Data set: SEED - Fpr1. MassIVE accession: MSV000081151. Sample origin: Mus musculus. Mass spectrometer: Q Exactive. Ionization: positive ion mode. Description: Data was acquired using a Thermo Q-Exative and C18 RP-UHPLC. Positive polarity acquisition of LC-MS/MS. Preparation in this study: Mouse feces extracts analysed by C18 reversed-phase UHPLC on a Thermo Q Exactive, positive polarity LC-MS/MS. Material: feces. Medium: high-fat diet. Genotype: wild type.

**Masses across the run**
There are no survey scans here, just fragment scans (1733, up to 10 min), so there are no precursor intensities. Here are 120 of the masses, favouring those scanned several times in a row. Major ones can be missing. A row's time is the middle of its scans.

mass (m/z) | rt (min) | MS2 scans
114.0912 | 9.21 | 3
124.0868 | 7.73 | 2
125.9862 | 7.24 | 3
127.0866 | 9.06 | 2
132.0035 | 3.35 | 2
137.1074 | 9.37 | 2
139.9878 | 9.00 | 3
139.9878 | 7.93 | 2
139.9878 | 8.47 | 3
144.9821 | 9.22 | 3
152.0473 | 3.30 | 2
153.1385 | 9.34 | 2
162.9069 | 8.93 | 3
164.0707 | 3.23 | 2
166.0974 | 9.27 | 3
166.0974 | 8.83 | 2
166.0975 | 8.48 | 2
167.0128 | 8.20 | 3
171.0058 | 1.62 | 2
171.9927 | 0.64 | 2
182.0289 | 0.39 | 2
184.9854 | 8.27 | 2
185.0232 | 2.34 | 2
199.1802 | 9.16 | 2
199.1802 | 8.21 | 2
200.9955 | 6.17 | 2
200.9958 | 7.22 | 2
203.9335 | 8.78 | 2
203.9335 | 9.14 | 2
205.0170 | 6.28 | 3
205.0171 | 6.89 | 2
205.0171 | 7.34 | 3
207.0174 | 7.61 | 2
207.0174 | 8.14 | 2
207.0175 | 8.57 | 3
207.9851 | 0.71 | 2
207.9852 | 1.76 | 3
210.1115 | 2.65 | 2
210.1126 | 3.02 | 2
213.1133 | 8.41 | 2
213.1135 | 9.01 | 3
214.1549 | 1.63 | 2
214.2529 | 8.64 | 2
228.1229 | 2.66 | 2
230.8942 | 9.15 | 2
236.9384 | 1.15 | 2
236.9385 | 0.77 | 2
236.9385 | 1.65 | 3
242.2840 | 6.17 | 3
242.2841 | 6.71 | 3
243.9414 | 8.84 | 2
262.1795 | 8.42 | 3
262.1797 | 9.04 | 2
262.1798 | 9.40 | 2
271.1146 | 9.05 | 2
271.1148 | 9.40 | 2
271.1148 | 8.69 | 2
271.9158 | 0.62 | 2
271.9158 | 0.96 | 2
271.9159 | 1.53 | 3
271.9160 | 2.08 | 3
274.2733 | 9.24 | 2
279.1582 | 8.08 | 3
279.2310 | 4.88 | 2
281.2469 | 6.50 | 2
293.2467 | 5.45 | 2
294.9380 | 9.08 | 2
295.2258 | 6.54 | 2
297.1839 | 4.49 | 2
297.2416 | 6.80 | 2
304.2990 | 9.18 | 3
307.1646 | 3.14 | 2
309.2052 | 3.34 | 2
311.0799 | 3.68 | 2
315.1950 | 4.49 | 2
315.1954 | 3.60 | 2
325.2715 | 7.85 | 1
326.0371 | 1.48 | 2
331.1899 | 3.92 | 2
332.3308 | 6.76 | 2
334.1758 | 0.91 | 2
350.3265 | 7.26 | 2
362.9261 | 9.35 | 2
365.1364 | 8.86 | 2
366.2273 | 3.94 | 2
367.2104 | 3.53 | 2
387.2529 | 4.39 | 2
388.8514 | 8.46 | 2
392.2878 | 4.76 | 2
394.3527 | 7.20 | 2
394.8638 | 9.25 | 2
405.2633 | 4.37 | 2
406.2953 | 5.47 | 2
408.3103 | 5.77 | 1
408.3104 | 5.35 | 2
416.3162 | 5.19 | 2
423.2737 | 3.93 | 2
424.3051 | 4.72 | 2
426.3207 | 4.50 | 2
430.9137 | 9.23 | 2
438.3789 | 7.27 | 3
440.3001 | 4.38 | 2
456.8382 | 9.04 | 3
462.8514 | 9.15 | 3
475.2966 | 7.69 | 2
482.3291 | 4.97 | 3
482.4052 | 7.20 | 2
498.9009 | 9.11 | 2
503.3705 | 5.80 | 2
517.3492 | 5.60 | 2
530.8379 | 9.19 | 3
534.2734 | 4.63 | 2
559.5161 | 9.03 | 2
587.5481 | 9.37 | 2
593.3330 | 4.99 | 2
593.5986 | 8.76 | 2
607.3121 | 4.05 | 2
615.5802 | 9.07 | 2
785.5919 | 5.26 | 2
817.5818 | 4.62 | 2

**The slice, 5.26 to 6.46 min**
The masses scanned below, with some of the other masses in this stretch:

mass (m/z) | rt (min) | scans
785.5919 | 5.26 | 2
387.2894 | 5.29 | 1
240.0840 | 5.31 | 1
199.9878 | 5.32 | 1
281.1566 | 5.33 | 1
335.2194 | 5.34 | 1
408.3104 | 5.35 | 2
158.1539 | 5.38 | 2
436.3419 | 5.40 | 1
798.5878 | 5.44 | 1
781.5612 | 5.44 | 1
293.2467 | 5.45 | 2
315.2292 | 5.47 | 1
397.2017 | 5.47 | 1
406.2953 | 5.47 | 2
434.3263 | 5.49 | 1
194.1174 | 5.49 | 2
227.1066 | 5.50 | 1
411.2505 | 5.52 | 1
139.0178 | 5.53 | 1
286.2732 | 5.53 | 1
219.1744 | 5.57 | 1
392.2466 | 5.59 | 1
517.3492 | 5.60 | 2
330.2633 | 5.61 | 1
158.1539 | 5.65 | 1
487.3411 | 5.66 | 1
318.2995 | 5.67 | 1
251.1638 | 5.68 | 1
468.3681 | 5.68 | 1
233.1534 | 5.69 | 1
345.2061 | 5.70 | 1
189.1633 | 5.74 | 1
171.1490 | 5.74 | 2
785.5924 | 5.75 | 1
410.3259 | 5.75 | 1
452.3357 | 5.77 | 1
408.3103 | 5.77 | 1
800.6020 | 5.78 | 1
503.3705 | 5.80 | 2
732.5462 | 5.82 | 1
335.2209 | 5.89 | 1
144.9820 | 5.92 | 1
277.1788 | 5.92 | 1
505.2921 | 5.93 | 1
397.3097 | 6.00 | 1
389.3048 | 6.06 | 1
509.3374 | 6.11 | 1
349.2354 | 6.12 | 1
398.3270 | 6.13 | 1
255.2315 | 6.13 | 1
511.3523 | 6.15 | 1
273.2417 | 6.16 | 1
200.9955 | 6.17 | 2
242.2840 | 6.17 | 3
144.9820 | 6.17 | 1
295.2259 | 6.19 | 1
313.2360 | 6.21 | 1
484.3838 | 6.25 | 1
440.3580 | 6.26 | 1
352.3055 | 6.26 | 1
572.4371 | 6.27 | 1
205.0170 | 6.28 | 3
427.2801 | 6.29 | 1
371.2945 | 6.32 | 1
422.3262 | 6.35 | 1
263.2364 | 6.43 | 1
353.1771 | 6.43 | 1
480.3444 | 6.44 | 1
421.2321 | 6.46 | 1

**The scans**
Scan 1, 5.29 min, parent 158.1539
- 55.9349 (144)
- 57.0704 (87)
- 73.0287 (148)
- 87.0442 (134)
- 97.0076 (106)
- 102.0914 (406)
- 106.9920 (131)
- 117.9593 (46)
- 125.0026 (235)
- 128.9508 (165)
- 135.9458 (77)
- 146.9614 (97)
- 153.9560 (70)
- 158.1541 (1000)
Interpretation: C9H20NO+; most likely C9H19NO as [M+H]+. No structure assigned.

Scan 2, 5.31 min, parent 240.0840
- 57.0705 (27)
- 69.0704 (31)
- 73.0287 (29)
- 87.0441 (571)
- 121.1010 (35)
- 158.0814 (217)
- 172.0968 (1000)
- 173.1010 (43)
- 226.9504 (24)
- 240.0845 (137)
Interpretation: Ion formula probably C9H15NNaO5+. This ion alone may not settle the call.
Peaks:
- 240.0845 C9H15NNaO5+ (precursor)
- 172.0968 C8H14NO3+ (CHNaO2 lost)
- 158.0814 C7H12NO3+ (C2H3NaO2 lost)
- 87.0441 C4H7O2+ (C5H8NNaO3 lost)

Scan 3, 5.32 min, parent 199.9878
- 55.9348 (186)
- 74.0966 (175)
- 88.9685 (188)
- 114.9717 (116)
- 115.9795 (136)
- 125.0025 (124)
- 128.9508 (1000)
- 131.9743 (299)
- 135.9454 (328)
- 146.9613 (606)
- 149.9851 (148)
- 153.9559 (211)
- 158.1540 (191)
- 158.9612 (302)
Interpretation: Reads as inorganic or metal-containing ion.

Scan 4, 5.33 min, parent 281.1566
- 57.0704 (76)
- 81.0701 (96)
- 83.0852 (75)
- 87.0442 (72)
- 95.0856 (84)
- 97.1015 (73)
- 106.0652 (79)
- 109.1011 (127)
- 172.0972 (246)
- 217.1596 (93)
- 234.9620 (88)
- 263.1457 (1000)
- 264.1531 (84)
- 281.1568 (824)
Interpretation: Formula candidates: C16H25O2S+ 0.51. The first would be C16H24O2S as [M+H]+. If C16H25O2S+: peaks explained: 263.1457 C16H23OS+, 217.1596 C15H21O+, 109.1011 C8H13+, 97.1015 C7H13+, 95.0856 C7H11+, 87.0442 C4H7O2+, 83.0852 C6H11+, 81.0701 C6H9+, 57.0704 C4H9+. Neutral losses: H2O to 263.1457.

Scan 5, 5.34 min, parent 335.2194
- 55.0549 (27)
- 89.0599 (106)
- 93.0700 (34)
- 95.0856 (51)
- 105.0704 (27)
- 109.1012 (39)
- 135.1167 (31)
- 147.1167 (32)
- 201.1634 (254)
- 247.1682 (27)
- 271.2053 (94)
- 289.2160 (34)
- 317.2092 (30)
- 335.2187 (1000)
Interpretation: Neutral losses: H2O to 317.2092. Fragments with one fitting formula: 135.1167 C10H15+, 109.1012 C8H13+, 105.0704 C8H9+, 95.0856 C7H11+, 93.0700 C7H9+, 89.0599 C4H9O2+, 55.0549 C4H7+. Often a marker: 89.0599 (polyethylene glycol unit); isomers are possible.

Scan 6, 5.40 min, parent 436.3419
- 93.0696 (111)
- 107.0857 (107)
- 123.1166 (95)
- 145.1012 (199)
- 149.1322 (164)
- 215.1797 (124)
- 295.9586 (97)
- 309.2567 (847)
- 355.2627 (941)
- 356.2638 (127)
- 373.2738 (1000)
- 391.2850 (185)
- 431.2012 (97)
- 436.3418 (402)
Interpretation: C26H46NO4+; most likely C26H42O4 as [M+NH4]+. No structure assigned. Likely class: Steroids and steroid derivatives.
Possible structures for C26H42O4 [M+NH4]+ (probability):
- CCOC(=O)CCC(C)C1CCC2C3CCC4CC(O)CCC4(C)C3CC(=O)C12C (in silico): 0.13
- COC(=O)CCC(C)C1CCC2C3CCC4CC(OC)CCC4(C)C3CC(=O)C12C: 0.06
- something else: 0.81
Peaks:
- 436.3418 C26H46NO4+ (precursor)
- 391.2850 C24H39O4+ (C2H7N lost)
- 373.2738 C24H37O3+
- 355.2627 C24H35O2+
- 309.2567 C23H33+
- 215.1797 C16H23+
- 149.1322 C11H17+
- 145.1012 C11H13+
- 123.1166 C9H15+
- 107.0857 C8H11+
- 93.0696 C7H9+

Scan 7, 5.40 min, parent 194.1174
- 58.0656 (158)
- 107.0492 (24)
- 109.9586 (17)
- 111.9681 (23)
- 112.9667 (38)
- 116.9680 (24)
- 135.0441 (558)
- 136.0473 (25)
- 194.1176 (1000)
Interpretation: Tentatively (4-carboxyphenyl)methyl-trimethylazanium, C[N+](C)(C)Cc1ccc(C(=O)O)cc1 (C11H16NO2, [M]+).
Possible structures for C11H16NO2 [M]+ (probability):
- (4-carboxyphenyl)methyl-trimethylazanium, C[N+](C)(C)Cc1ccc(C(=O)O)cc1: 0.57
- (3-carboxyphenyl)methyl-trimethylazanium, C[N+](C)(C)Cc1cccc(C(=O)O)c1: 0.06
- something else: 0.37
Peaks:
- 194.1176 C11H16NO2+ (precursor)
- 135.0441 C8H7O2+ (C3H9N lost)
- 107.0492 C7H7O+ (C4H9NO lost)
- 58.0656 C3H8N+ (C8H8O2 lost)

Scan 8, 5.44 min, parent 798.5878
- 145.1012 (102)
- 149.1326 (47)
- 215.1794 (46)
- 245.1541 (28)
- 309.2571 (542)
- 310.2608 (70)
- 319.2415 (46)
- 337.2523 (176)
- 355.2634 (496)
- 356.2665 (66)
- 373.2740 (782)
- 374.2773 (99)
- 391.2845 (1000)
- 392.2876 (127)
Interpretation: Likely 12-Ketolithocholic acid, CC(CCC(=O)O)C1CCC2C3CCC4CC(O)CCC4(C)C3CC(=O)C12C or a close isomer (C24H38O4, [2M+NH4]+). Likely class: Steroids and steroid derivatives. This ion alone may not settle the call.
Peaks:
- 391.2845 C24H39O4+
- 373.2740 C24H37O3+
- 355.2634 C24H35O2+
- 337.2523 C24H33O+
- 319.2415 C24H31+
- 309.2571 C23H33+
- 215.1794 C16H23+
- 149.1326 C11H17+
- 145.1012 C11H13+

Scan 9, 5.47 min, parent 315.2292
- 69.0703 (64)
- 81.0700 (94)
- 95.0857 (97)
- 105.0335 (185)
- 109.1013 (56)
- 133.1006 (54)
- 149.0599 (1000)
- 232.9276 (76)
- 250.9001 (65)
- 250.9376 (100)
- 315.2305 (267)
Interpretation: Ion formula C19H32NaO2+; adduct and structure open. This ion alone may not settle the call.

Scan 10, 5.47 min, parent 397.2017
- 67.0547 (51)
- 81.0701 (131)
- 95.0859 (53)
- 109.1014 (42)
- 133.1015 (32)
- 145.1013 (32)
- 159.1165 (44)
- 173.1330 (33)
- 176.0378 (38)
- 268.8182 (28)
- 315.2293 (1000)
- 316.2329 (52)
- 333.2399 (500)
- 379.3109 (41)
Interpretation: Fragments with one fitting formula: 95.0859 C7H11+, 81.0701 C6H9+, 67.0547 C5H7+.

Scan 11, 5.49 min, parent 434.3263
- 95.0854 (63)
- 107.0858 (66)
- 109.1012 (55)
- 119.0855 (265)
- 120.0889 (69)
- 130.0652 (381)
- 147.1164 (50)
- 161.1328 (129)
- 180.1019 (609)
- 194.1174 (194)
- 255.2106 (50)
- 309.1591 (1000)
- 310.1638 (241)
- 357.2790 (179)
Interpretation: Fragments with one fitting formula: 161.1328 C12H17+, 130.0652 C9H8N+, 119.0855 C9H11+, 109.1012 C8H13+, 107.0858 C8H11+, 95.0854 C7H11+. Often a marker: 130.0652 (indole methylene); isomers are possible.

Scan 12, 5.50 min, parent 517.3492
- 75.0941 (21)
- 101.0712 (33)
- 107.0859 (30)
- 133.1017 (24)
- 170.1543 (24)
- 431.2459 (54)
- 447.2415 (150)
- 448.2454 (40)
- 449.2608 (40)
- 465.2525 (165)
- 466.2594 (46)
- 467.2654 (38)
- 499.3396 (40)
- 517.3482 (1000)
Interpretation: Ion formula C29H50NaO6+; adduct and structure open. A better scan would help confirm this.

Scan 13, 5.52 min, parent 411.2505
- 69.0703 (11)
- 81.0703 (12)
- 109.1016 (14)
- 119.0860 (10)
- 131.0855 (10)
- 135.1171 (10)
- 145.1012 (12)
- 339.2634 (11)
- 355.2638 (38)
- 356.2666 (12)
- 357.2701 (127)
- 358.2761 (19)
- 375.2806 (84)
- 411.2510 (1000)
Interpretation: Ion formula C24H36NaO4+; adduct and structure open. This ion alone may not settle the call.

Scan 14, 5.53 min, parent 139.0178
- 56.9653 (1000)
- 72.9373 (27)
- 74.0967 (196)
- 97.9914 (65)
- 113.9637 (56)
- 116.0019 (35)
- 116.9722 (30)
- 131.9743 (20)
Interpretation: Reads as inorganic or metal-containing ion.

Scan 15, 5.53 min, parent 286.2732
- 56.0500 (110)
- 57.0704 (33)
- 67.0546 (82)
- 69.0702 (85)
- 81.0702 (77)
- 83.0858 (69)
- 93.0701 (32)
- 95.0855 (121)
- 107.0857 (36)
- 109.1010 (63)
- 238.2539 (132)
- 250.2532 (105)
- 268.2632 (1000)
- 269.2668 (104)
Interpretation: C17H36NO2+; most likely C17H35NO2 as [M+H]+. No structure assigned. Likely class: Organooxygen compounds.
Peaks:
- 268.2632 C17H34NO+ (H2O lost)
- 250.2532 C17H32N+ (2 H2O lost)
- 238.2539 C16H32N+ (CH4O2 lost)
- 109.1010 C8H13+
- 95.0855 C7H11+
- 83.0858 C6H11+
- 81.0702 C6H9+
- 69.0702 C5H9+
- 67.0546 C5H7+
- 56.0500 C3H6N+

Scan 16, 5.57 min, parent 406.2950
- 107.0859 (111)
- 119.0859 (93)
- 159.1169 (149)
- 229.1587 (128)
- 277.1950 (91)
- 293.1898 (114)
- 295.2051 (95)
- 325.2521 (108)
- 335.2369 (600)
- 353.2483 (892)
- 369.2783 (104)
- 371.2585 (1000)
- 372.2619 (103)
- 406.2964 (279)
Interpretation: [M+NH4]+ of C24H36O4; a weak lead is 3,12-Diketocholanic acid, CC(CCC(=O)O)C1CCC2C3CCC4CC(=O)CCC4(C)C3CC(=O)C12C or something close to it. Likely class: Steroids and steroid derivatives.
Possible structures for C24H36O4 [M+NH4]+ (probability):
- 3,12-Diketocholanic acid, CC(CCC(=O)O)C1CCC2C3CCC4CC(=O)CCC4(C)C3CC(=O)C12C: 0.42
- 3,7-Diketocholanic acid, CC(CCC(=O)O)C1CCC2C3C(=O)CC4CC(=O)CCC4(C)C3CCC12C: 0.11
- 3,6-Diketocholanic acid, CC(CCC(=O)O)C1CCC2C3CC(=O)C4CC(=O)CCC4(C)C3CCC12C: 0.05
- 3beta-Hydroxy-19-oxochol-5-en-24-oic Acid, CC(CCC(=O)O)C1CCC2C3CC=C4CC(O)CCC4(C=O)C3CCC12C: 0.05
- 7,12-Dioxo-5beta-cholan-24-oic acid, CC(CCC(=O)O)C1CCC2C3C(=O)CC4CCCCC4(C)C3CC(=O)C12C: 0.04
- something else: 0.33
Peaks:
- 406.2964 C24H40NO4+ (precursor)
- 371.2585 C24H35O3+ (H2O + NH3 lost)
- 353.2483 C24H33O2+ (2 H2O + NH3 lost)
- 335.2369 C24H31O+
- 325.2521 C23H33O+
- 295.2051 C21H27O+
- 293.1898 C21H25O+
- 277.1950 C21H25+
- 229.1587 C16H21O+ (C8H19NO3 lost)
- 159.1169 C12H15+
- 119.0859 C9H11+
- 107.0859 C8H11+

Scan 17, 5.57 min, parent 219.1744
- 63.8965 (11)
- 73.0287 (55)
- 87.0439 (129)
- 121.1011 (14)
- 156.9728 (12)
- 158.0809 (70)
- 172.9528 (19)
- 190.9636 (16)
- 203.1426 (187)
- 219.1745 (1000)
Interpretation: Fragments with one fitting formula: 121.1011 C9H13+.

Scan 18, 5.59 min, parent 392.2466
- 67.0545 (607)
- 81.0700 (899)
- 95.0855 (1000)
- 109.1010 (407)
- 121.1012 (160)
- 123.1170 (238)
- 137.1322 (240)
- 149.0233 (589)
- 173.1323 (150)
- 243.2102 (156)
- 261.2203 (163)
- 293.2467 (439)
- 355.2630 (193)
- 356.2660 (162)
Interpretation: Formula candidates: C19H38NO5S+ 0.80. The first would be C19H37NO5S as [M+H]+. If C19H38NO5S+: fragments: 293.2467 C19H33O2+, 261.2203 C18H29O+, 243.2102 C18H27+, 173.1323 C13H17+, 149.0233 C8H5O3+, 137.1322 C10H17+, 123.1170 C9H15+, 121.1012 C9H13+, 109.1010 C8H13+, 95.0855 C7H11+, 81.0700 C6H9+, 67.0545 C5H7+.

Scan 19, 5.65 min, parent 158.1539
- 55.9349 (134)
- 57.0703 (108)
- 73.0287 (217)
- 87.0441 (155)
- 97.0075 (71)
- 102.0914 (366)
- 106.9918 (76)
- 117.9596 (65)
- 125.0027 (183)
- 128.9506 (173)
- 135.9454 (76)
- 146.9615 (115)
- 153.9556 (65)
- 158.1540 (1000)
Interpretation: C9H20NO+; most likely C9H19NO as [M+H]+. No structure assigned.

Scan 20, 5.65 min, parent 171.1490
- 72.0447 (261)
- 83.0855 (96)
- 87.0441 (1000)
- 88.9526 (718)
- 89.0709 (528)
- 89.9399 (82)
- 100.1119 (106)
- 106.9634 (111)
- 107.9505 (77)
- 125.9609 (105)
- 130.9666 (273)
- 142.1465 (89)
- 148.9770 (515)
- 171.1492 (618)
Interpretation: C9H19N2O+; most likely C9H18N2O as [M+H]+. No structure assigned. Some main peaks are unassigned, so the spectrum may be mixed.

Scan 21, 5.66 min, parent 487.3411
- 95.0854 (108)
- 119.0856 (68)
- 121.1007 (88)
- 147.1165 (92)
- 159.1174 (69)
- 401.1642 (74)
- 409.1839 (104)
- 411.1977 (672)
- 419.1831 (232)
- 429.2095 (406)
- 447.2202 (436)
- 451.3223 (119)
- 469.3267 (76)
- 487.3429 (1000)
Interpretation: Ion formula C30H47O5+; adduct and structure open. A better scan would help confirm this. Some main peaks are unassigned, so the spectrum may be mixed.

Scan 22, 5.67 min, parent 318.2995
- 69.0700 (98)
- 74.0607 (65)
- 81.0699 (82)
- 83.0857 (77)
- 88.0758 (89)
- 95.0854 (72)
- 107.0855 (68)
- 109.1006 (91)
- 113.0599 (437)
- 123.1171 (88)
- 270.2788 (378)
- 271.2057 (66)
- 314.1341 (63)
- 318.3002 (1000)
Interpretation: Ion formula C18H40NO3+; adduct and structure open. A better scan would help confirm this.
Peaks:
- 318.3002 C18H40NO3+ (precursor)
- 270.2788 C17H36NO+ (CH4O2 lost)
- 123.1171 C9H15+
- 113.0599 C6H9O2+
- 109.1006 C8H13+
- 107.0855 C8H11+
- 95.0854 C7H11+
- 88.0758 C4H10NO+
- 83.0857 C6H11+
- 81.0699 C6H9+
- 74.0607 C3H8NO+
- 69.0700 C5H9+

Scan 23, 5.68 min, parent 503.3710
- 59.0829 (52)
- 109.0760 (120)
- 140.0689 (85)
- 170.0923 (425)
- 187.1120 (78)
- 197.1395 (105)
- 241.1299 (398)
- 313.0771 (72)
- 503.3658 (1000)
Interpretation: Fragments with one fitting formula: 170.0923 C7H12N3O2+, 109.0760 C6H9N2+.

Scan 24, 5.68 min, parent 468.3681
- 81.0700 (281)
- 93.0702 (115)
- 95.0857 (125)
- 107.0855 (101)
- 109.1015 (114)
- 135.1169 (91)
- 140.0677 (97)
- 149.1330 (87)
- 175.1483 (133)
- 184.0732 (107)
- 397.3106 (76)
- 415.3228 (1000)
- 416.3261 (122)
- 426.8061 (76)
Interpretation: Ion formula C27H50NO5+; adduct and structure open.

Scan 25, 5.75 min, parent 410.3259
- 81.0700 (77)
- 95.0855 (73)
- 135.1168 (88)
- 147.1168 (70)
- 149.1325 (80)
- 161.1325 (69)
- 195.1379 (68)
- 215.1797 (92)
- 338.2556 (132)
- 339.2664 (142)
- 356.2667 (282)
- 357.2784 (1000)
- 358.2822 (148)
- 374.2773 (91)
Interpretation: Likely Deoxycholic acid, CC(CCC(=O)O)C1CCC2C3CCC4CC(O)CCC4(C)C3CC(O)C12C or a close isomer (C24H40O4, [M+NH4]+). Likely class: Steroids and steroid derivatives.
Possible structures for C24H40O4 [M+NH4]+ (probability):
- Deoxycholic acid, CC(CCC(=O)O)C1CCC2C3CCC4CC(O)CCC4(C)C3CC(O)C12C: 0.41
- Hyodeoxycholic acid, CC(CCC(=O)O)C1CCC2C3CC(O)C4CC(O)CCC4(C)C3CCC12C: 0.08
- ChenoDeoxyCholic acid, CC(CCC(=O)O)C1CCC2C3C(O)CC4CC(O)CCC4(C)C3CCC12C: 0.08
- CC(CCC(=O)O)C1CCC2C3CCC4CC(O)CCC4(C)C3C(O)CC12C: 0.04
- 11beta,12beta-Dihydroxy-5beta-cholan-24-oic Acid, CC(CCC(=O)O)C1CCC2C3CCC4CCCCC4(C)C3C(O)C(O)C12C: 0.04
- something else: 0.35
Peaks:
- 357.2784 C24H37O2+ (2 H2O + NH3 lost)
- 215.1797 C16H23+
- 195.1379 C12H19O2+
- 161.1325 C12H17+
- 149.1325 C11H17+
- 147.1168 C11H15+
- 135.1168 C10H15+
- 95.0855 C7H11+
- 81.0700 C6H9+

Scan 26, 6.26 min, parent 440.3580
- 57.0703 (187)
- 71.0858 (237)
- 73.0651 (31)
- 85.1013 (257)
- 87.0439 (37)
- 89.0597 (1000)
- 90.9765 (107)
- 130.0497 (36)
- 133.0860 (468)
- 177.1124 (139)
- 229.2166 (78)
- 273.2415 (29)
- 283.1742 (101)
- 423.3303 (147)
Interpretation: [M+NH4]+ of C22H46O7; a weak lead is CCCCCCCCCCOCCOCCOCCOCCOCCOCCO or something close to it. Likely class: Organooxygen compounds.
Peaks:
- 423.3303 C22H47O7+ (NH3 lost)
- 283.1742 C12H27O7+ (C10H23N lost)
- 229.2166 C14H29O2+
- 177.1124 C8H17O4+
- 133.0860 C6H13O3+
- 89.0597 C4H9O2+
- 85.1013 C6H13+
- 71.0858 C5H11+
- 57.0703 C4H9+

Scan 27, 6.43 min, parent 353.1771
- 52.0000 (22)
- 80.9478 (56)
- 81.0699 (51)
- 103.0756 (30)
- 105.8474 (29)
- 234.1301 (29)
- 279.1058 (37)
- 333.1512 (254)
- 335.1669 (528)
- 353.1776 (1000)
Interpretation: Formula candidates: C19H29O4S+ 0.27. Neutral losses: H2O to 335.1669. Fragments with one fitting formula: 103.0756 C5H11O2+, 81.0699 C6H9+.

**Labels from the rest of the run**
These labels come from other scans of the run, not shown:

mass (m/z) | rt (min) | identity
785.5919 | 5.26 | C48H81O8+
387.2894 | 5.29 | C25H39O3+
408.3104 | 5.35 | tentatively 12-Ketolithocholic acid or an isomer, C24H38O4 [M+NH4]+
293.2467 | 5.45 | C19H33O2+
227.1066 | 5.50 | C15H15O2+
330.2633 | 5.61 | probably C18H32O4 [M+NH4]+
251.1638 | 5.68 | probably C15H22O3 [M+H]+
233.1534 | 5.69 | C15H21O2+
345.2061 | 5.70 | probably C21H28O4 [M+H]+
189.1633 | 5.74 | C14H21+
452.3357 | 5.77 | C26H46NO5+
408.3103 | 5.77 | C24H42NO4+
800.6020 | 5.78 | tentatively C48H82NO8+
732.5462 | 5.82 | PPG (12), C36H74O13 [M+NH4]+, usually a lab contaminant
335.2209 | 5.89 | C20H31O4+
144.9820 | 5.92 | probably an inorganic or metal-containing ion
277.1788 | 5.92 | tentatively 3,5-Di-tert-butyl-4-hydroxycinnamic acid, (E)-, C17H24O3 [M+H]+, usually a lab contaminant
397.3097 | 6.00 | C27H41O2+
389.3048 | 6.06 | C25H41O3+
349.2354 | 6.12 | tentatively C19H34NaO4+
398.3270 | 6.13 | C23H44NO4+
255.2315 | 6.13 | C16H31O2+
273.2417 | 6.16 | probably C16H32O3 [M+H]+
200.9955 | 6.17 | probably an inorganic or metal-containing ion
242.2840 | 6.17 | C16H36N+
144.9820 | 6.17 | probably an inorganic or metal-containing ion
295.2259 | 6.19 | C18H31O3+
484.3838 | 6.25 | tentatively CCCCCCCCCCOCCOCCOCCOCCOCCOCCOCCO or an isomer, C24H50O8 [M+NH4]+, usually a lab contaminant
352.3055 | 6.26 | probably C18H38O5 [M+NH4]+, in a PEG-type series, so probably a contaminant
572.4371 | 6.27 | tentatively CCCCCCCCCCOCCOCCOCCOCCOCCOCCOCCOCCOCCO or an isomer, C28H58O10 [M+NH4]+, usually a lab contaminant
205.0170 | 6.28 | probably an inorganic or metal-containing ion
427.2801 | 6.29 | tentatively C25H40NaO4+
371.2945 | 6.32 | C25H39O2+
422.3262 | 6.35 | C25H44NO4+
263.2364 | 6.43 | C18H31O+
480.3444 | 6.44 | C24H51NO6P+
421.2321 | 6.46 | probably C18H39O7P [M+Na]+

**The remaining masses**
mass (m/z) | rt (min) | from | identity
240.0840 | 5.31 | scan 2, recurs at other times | tentatively C9H15NNaO5+ (perhaps background, or a peak's tail)
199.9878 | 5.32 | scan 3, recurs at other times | probably an inorganic or metal-containing ion (perhaps background, or a peak's tail)
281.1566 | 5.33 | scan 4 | unknown
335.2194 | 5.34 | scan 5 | unknown
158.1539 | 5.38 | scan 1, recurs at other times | probably C9H19NO [M+H]+ (perhaps background, or a peak's tail)
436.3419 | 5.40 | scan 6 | probably C26H42O4 [M+NH4]+
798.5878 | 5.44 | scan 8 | likely 12-Ketolithocholic acid or an isomer, C24H38O4 [2M+NH4]+
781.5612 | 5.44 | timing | probably [2M+H]+ of the molecule that gives 798.5878 (likely 12-Ketolithocholic acid or an isomer)
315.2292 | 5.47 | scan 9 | probably C19H32NaO2+
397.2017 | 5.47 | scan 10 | unknown
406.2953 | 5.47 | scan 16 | tentatively 3,12-Diketocholanic acid or an isomer, C24H36O4 [M+NH4]+
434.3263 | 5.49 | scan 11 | unknown
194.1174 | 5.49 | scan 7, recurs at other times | tentatively (4-carboxyphenyl)methyl-trimethylazanium, C11H16NO2 [M]+, usually a lab contaminant (perhaps background, or a peak's tail)
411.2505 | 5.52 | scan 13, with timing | probably [M+Na]+ of the molecule that gives 406.2953 (tentatively 3,12-Diketocholanic acid or an isomer)
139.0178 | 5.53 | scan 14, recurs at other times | probably an inorganic or metal-containing ion (perhaps background, or a peak's tail)
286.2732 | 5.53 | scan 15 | probably C17H35NO2 [M+H]+
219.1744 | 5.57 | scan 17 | unknown
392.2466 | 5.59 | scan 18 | unknown
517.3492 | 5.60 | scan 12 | probably C29H50NaO6+
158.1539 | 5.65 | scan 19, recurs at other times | probably C9H19NO [M+H]+ (perhaps background, or a peak's tail)
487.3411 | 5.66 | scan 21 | probably C30H47O5+ (the spectrum may be mixed)
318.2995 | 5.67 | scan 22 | probably C18H40NO3+
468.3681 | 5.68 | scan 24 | probably C27H50NO5+
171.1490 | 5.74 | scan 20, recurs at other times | probably C9H18N2O [M+H]+ (the spectrum may be mixed) (perhaps background, or a peak's tail)
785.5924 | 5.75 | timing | probably [2M+H]+ of the molecule that gives 410.3259 (likely Deoxycholic acid or an isomer)
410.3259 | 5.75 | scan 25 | likely Deoxycholic acid or an isomer, C24H40O4 [M+NH4]+
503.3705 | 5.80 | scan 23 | unknown
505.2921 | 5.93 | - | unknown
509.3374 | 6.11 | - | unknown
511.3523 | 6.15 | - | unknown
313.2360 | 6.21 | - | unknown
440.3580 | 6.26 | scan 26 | tentatively CCCCCCCCCCOCCOCCOCCOCCOCCOCCO or an isomer, C22H46O7 [M+NH4]+, usually a lab contaminant
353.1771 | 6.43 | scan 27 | unknown

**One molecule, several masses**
- At 5.44 min, 2 masses probably come from one molecule, likely 12-Ketolithocholic acid or an isomer (C24H38O4): 798.5878 [2M+NH4]+ and 781.5612 [2M+H]+.
- At 5.47 min, 2 masses probably come from one molecule, tentatively 3,12-Diketocholanic acid or an isomer (C24H36O4): 406.2953 [M+NH4]+ and 411.2505 [M+Na]+.
- At 5.75 min, 2 masses probably come from one molecule, likely Deoxycholic acid or an isomer (C24H40O4): 410.3259 [M+NH4]+ and 785.5924 [2M+H]+.